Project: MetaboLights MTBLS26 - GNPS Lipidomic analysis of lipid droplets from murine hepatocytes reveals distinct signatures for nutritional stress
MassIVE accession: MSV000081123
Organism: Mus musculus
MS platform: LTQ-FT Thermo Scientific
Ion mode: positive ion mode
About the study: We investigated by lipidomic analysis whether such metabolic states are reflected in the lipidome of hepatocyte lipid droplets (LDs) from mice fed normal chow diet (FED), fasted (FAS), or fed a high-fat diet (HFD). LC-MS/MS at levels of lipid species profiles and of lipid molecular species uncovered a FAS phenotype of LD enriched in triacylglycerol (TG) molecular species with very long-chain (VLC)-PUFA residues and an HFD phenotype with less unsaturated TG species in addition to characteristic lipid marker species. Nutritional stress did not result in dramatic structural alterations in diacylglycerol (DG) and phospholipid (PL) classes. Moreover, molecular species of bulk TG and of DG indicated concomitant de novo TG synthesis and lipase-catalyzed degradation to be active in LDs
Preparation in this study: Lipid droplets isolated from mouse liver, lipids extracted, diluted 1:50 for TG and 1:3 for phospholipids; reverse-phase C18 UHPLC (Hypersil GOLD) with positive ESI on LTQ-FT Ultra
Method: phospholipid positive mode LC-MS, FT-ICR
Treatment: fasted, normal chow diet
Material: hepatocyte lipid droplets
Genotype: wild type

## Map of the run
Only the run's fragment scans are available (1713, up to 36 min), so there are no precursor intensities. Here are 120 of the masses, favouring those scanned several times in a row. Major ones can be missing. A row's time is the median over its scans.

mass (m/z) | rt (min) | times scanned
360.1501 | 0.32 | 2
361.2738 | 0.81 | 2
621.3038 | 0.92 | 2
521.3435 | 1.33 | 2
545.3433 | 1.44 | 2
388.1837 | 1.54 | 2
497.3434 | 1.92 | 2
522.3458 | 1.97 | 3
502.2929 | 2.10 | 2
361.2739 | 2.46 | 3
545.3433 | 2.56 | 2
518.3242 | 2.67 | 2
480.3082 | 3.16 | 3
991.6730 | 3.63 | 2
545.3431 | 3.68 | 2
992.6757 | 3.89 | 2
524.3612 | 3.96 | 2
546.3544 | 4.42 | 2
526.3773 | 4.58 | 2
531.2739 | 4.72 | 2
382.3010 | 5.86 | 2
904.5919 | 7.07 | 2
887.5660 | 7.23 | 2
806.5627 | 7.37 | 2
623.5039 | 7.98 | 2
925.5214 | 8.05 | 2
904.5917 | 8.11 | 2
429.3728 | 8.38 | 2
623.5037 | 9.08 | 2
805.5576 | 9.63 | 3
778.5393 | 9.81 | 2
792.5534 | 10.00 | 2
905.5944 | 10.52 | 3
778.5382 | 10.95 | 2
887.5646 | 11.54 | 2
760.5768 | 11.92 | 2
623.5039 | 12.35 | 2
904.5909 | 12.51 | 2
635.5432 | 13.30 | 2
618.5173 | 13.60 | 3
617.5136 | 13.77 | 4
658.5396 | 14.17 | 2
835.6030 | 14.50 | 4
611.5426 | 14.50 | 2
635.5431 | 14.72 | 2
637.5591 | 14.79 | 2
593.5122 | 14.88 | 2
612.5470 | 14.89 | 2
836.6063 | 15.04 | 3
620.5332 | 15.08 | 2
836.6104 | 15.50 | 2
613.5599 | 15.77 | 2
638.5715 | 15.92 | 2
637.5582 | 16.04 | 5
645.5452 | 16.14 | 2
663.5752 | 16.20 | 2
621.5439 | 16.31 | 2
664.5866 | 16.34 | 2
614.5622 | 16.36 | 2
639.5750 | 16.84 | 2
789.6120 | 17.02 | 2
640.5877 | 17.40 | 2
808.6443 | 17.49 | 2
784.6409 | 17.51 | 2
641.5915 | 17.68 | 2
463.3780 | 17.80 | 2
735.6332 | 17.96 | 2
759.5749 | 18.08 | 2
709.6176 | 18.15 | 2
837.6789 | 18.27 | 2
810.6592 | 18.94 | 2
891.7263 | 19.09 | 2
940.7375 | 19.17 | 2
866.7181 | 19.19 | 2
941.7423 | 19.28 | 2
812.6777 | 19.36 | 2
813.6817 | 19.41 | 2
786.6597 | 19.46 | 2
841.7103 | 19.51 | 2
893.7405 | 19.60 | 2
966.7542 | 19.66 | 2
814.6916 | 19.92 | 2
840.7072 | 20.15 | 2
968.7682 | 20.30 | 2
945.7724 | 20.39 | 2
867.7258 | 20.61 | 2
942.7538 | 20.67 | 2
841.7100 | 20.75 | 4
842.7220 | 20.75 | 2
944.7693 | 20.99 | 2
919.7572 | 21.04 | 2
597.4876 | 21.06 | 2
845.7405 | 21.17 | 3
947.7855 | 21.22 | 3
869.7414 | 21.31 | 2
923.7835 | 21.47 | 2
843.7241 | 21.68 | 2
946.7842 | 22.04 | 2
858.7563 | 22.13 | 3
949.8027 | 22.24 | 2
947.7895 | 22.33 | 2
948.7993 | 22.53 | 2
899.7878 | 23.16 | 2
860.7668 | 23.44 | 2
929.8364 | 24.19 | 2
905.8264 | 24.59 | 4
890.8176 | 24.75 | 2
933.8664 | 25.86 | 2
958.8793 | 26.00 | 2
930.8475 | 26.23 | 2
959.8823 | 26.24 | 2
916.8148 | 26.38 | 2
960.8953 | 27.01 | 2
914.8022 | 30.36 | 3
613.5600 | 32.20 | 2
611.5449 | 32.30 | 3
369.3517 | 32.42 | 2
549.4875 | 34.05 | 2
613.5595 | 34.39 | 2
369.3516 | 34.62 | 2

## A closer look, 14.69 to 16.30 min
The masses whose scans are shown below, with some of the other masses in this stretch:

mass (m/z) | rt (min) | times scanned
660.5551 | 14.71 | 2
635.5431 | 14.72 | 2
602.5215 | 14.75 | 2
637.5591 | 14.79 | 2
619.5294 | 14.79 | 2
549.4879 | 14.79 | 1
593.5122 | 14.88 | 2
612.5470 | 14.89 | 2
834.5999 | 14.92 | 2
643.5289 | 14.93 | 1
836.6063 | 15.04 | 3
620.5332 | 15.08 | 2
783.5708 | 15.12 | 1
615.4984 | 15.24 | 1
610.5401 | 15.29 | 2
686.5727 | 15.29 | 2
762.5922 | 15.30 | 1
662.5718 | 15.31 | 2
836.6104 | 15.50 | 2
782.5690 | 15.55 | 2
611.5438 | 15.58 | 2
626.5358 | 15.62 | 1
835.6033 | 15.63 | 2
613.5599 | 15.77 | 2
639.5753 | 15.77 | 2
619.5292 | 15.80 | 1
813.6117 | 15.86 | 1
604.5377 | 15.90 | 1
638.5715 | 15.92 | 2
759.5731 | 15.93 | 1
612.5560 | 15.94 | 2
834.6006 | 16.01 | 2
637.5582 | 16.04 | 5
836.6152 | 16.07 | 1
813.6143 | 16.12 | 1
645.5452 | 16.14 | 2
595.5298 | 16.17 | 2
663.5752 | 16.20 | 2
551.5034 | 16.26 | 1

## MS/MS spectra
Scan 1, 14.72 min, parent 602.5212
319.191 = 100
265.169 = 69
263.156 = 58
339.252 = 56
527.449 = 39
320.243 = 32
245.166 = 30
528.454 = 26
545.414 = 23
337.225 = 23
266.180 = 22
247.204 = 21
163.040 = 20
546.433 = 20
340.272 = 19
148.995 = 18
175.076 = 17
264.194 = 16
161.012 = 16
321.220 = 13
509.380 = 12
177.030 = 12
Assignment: Ion formula probably C39H69O4+. What was isolated is the M+1 isotope of that ion.

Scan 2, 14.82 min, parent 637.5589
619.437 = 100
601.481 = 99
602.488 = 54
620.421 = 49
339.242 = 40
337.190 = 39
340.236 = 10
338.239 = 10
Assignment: Ion formula probably C39H74NO5+. What was isolated is the M+1 isotope of that ion.

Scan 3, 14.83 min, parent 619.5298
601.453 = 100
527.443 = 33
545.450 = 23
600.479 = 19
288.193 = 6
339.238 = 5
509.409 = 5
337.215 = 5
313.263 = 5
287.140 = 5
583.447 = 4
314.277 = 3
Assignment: Ion formula probably C39H71O5+. This ion alone may not settle the call. Some main peaks are unassigned, so the spectrum may be mixed.

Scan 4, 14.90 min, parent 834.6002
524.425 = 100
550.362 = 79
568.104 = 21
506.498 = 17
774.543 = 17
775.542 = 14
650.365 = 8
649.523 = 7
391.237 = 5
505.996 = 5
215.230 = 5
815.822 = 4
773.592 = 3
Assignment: Tentatively the lipid PC 38:3 (C46H86NO8P, [M+Na]+). This ion alone may not settle the call. (p = 0.66).
Peaks: 774.543 = C43H78NNaO7P+ (loss of C3H8O)

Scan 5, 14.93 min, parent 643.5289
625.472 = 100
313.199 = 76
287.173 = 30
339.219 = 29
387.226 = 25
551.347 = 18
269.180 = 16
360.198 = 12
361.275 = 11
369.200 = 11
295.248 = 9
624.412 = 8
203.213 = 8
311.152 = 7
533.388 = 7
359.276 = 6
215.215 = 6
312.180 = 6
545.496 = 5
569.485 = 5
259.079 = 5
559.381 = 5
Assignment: Ion formula probably C39H72NaO5+. This ion alone may not settle the call. Some main peaks are unassigned, so the spectrum may be mixed.

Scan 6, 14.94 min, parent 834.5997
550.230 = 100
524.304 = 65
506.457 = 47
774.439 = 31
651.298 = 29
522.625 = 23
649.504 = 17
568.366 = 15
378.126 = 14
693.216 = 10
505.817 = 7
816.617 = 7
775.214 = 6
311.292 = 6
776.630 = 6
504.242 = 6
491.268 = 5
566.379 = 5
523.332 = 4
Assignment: Ion formula probably C46H86NNaO8P+. This ion alone may not settle the call. Some main peaks are unassigned, so the spectrum may be mixed.

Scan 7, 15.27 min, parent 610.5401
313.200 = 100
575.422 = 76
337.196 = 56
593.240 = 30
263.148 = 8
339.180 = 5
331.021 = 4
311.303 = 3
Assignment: Ion formula probably C37H72NO5+. Some main peaks are unassigned, so the spectrum may be mixed.

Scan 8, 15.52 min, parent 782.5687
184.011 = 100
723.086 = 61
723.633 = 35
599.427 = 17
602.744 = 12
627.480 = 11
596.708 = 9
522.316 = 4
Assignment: Ion formula probably C44H81NO8P+. Some main peaks are unassigned, so the spectrum may be mixed.

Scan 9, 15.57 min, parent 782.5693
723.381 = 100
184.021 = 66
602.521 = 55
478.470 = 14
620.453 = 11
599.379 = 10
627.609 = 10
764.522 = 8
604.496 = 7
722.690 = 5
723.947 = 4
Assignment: Ion formula probably C44H81NO8P+. This scan alone may not settle the call.

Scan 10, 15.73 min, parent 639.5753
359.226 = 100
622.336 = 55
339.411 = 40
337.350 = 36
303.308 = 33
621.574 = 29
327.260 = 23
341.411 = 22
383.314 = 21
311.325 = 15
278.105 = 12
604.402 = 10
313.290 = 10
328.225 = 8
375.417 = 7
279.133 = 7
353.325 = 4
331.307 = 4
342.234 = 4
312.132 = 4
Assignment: Ion formula probably C39H76NO5+. What was isolated is the M+1 isotope of that ion.

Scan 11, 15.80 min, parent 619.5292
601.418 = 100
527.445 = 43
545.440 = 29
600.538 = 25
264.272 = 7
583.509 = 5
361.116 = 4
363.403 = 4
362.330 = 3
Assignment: Ion formula probably C39H71O5+. This ion alone may not settle the call. Some main peaks are unassigned, so the spectrum may be mixed.

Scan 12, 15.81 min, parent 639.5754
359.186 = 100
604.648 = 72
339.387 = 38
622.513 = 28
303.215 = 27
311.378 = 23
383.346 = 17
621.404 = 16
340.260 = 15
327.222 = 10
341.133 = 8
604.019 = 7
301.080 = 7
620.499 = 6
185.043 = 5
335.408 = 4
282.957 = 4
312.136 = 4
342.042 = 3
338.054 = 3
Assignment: Ion formula probably C39H76NO5+. What was isolated is the M+1 isotope of that ion.

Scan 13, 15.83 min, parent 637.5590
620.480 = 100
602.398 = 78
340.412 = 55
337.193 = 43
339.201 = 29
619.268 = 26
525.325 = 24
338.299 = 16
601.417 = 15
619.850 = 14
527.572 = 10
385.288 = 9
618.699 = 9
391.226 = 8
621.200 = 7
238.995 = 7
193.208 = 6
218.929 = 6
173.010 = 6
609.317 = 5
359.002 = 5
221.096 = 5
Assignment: Ion formula probably C39H74NO5+. What was isolated is the M+1 isotope of that ion.

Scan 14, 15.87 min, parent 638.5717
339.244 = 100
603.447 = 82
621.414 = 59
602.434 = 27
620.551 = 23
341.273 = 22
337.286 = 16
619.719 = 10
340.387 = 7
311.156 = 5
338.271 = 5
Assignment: Ion formula probably C39H76NO5+. This scan alone may not settle the call. Some main peaks are unassigned, so the spectrum may be mixed.

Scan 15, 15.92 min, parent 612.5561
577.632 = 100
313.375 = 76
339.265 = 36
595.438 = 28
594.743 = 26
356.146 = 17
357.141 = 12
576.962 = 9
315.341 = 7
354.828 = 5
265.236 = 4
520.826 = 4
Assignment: Ion formula probably C37H74NO5+. This scan alone may not settle the call. Some main peaks are unassigned, so the spectrum may be mixed.

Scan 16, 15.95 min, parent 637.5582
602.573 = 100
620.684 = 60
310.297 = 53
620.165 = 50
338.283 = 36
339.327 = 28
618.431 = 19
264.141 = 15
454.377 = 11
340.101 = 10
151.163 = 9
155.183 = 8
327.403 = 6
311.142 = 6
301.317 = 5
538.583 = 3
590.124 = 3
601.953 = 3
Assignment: Ion formula probably C39H74NO5+. What was isolated is the M+1 isotope of that ion.

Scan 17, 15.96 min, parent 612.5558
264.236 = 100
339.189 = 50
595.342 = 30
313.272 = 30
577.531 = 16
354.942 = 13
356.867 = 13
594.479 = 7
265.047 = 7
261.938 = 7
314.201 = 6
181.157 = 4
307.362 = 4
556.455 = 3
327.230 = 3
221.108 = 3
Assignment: Ion formula probably C37H74NO5+. Some main peaks are unassigned, so the spectrum may be mixed.

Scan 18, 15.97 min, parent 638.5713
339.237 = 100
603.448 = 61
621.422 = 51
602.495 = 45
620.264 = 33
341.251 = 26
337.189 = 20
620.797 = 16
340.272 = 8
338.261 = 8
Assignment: Ion formula probably C39H76NO5+. This scan alone may not settle the call. Some main peaks are unassigned, so the spectrum may be mixed.

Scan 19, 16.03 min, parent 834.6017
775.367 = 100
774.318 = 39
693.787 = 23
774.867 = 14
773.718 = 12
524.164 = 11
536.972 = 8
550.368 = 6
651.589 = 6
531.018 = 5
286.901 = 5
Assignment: Ion formula probably C48H85NO8P+. Some main peaks are unassigned, so the spectrum may be mixed.

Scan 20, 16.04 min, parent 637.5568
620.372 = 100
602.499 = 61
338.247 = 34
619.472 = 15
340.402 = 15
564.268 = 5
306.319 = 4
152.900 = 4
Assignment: Ion formula probably C39H74NO5+. What was isolated is the M+1 isotope of that ion.

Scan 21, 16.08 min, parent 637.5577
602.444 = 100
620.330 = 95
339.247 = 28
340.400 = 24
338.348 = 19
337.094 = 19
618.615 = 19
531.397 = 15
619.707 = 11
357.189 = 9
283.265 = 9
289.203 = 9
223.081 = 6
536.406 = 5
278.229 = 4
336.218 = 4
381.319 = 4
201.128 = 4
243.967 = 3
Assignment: Ion formula probably C39H74NO5+. What was isolated is the M+1 isotope of that ion.

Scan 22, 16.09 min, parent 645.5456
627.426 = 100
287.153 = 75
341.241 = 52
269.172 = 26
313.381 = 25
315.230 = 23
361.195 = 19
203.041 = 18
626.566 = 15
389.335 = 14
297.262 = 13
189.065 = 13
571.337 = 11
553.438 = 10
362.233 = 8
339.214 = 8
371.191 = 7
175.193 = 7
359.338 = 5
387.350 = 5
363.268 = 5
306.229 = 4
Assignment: Ion formula probably C41H73O5+. This ion alone may not settle the call. Some main peaks are unassigned, so the spectrum may be mixed.

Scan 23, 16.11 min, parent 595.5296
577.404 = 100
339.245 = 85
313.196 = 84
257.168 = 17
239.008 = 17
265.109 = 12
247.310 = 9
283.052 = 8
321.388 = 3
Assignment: Ion formula probably C37H71O5+. This ion alone may not settle the call. Some main peaks are unassigned, so the spectrum may be mixed.

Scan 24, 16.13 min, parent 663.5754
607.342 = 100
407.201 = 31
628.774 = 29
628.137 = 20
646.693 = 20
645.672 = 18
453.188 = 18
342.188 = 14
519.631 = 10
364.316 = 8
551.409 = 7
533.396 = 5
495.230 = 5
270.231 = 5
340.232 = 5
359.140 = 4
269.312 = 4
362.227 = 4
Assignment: Ion formula probably C41H76NO5+. What was isolated is the M+1 isotope of that ion.

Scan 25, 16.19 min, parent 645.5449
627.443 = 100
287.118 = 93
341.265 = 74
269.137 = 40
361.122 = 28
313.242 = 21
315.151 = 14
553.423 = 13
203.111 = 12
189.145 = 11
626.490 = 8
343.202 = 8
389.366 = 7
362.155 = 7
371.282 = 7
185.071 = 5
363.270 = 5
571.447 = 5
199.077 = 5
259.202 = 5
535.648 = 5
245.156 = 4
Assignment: Ion formula probably C41H73O5+. This ion alone may not settle the call. Some main peaks are unassigned, so the spectrum may be mixed.

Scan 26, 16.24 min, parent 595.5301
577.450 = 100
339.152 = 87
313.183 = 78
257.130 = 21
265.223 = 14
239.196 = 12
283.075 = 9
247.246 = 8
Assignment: Ion formula probably C37H71O5+. Some main peaks are unassigned, so the spectrum may be mixed.

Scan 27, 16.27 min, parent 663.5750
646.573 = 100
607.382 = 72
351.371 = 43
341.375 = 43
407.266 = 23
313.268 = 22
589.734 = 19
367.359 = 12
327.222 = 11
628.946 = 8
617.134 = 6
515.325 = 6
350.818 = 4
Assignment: Ion formula probably C41H76NO5+. What was isolated is the M+1 isotope of that ion.

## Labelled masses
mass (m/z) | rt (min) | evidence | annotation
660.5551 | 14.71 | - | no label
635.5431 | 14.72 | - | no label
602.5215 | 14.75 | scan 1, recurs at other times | perhaps an isotope peak of C39H69O4+ (perhaps background, or a peak's tail)
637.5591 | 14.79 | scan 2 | perhaps an isotope peak of C39H74NO5+
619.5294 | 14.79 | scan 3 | tentatively C39H71O5+ (the spectrum may be mixed)
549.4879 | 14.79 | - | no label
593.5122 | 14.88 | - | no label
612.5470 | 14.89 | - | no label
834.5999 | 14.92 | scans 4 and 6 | tentatively PC 38:3, C46H86NO8P [M+Na]+
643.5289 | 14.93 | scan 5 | tentatively C39H72NaO5+ (the spectrum may be mixed)
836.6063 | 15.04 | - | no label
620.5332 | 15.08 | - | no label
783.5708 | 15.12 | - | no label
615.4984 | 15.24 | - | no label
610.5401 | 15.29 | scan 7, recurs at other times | tentatively C37H72NO5+ (the spectrum may be mixed) (perhaps background, or a peak's tail)
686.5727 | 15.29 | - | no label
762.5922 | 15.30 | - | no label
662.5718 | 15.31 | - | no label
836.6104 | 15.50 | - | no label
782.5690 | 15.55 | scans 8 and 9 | tentatively C44H81NO8P+ (the spectrum may be mixed)
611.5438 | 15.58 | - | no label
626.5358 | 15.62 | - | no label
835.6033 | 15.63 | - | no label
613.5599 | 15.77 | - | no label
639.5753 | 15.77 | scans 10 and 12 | perhaps an isotope peak of C39H76NO5+
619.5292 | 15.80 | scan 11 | tentatively C39H71O5+ (the spectrum may be mixed)
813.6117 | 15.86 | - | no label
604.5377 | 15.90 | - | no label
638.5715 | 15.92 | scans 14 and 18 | tentatively C39H76NO5+ (the spectrum may be mixed)
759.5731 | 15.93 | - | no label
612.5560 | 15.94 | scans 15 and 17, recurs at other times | tentatively C37H74NO5+ (the spectrum may be mixed) (perhaps background, or a peak's tail)
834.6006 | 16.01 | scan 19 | tentatively C48H85NO8P+ (the spectrum may be mixed)
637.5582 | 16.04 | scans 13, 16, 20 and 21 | perhaps an isotope peak of C39H74NO5+
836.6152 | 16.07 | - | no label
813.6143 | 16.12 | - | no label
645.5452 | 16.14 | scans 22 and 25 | tentatively C41H73O5+ (the spectrum may be mixed)
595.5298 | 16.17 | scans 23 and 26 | tentatively C37H71O5+ (the spectrum may be mixed)
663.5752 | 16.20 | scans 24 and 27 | perhaps an isotope peak of C41H76NO5+
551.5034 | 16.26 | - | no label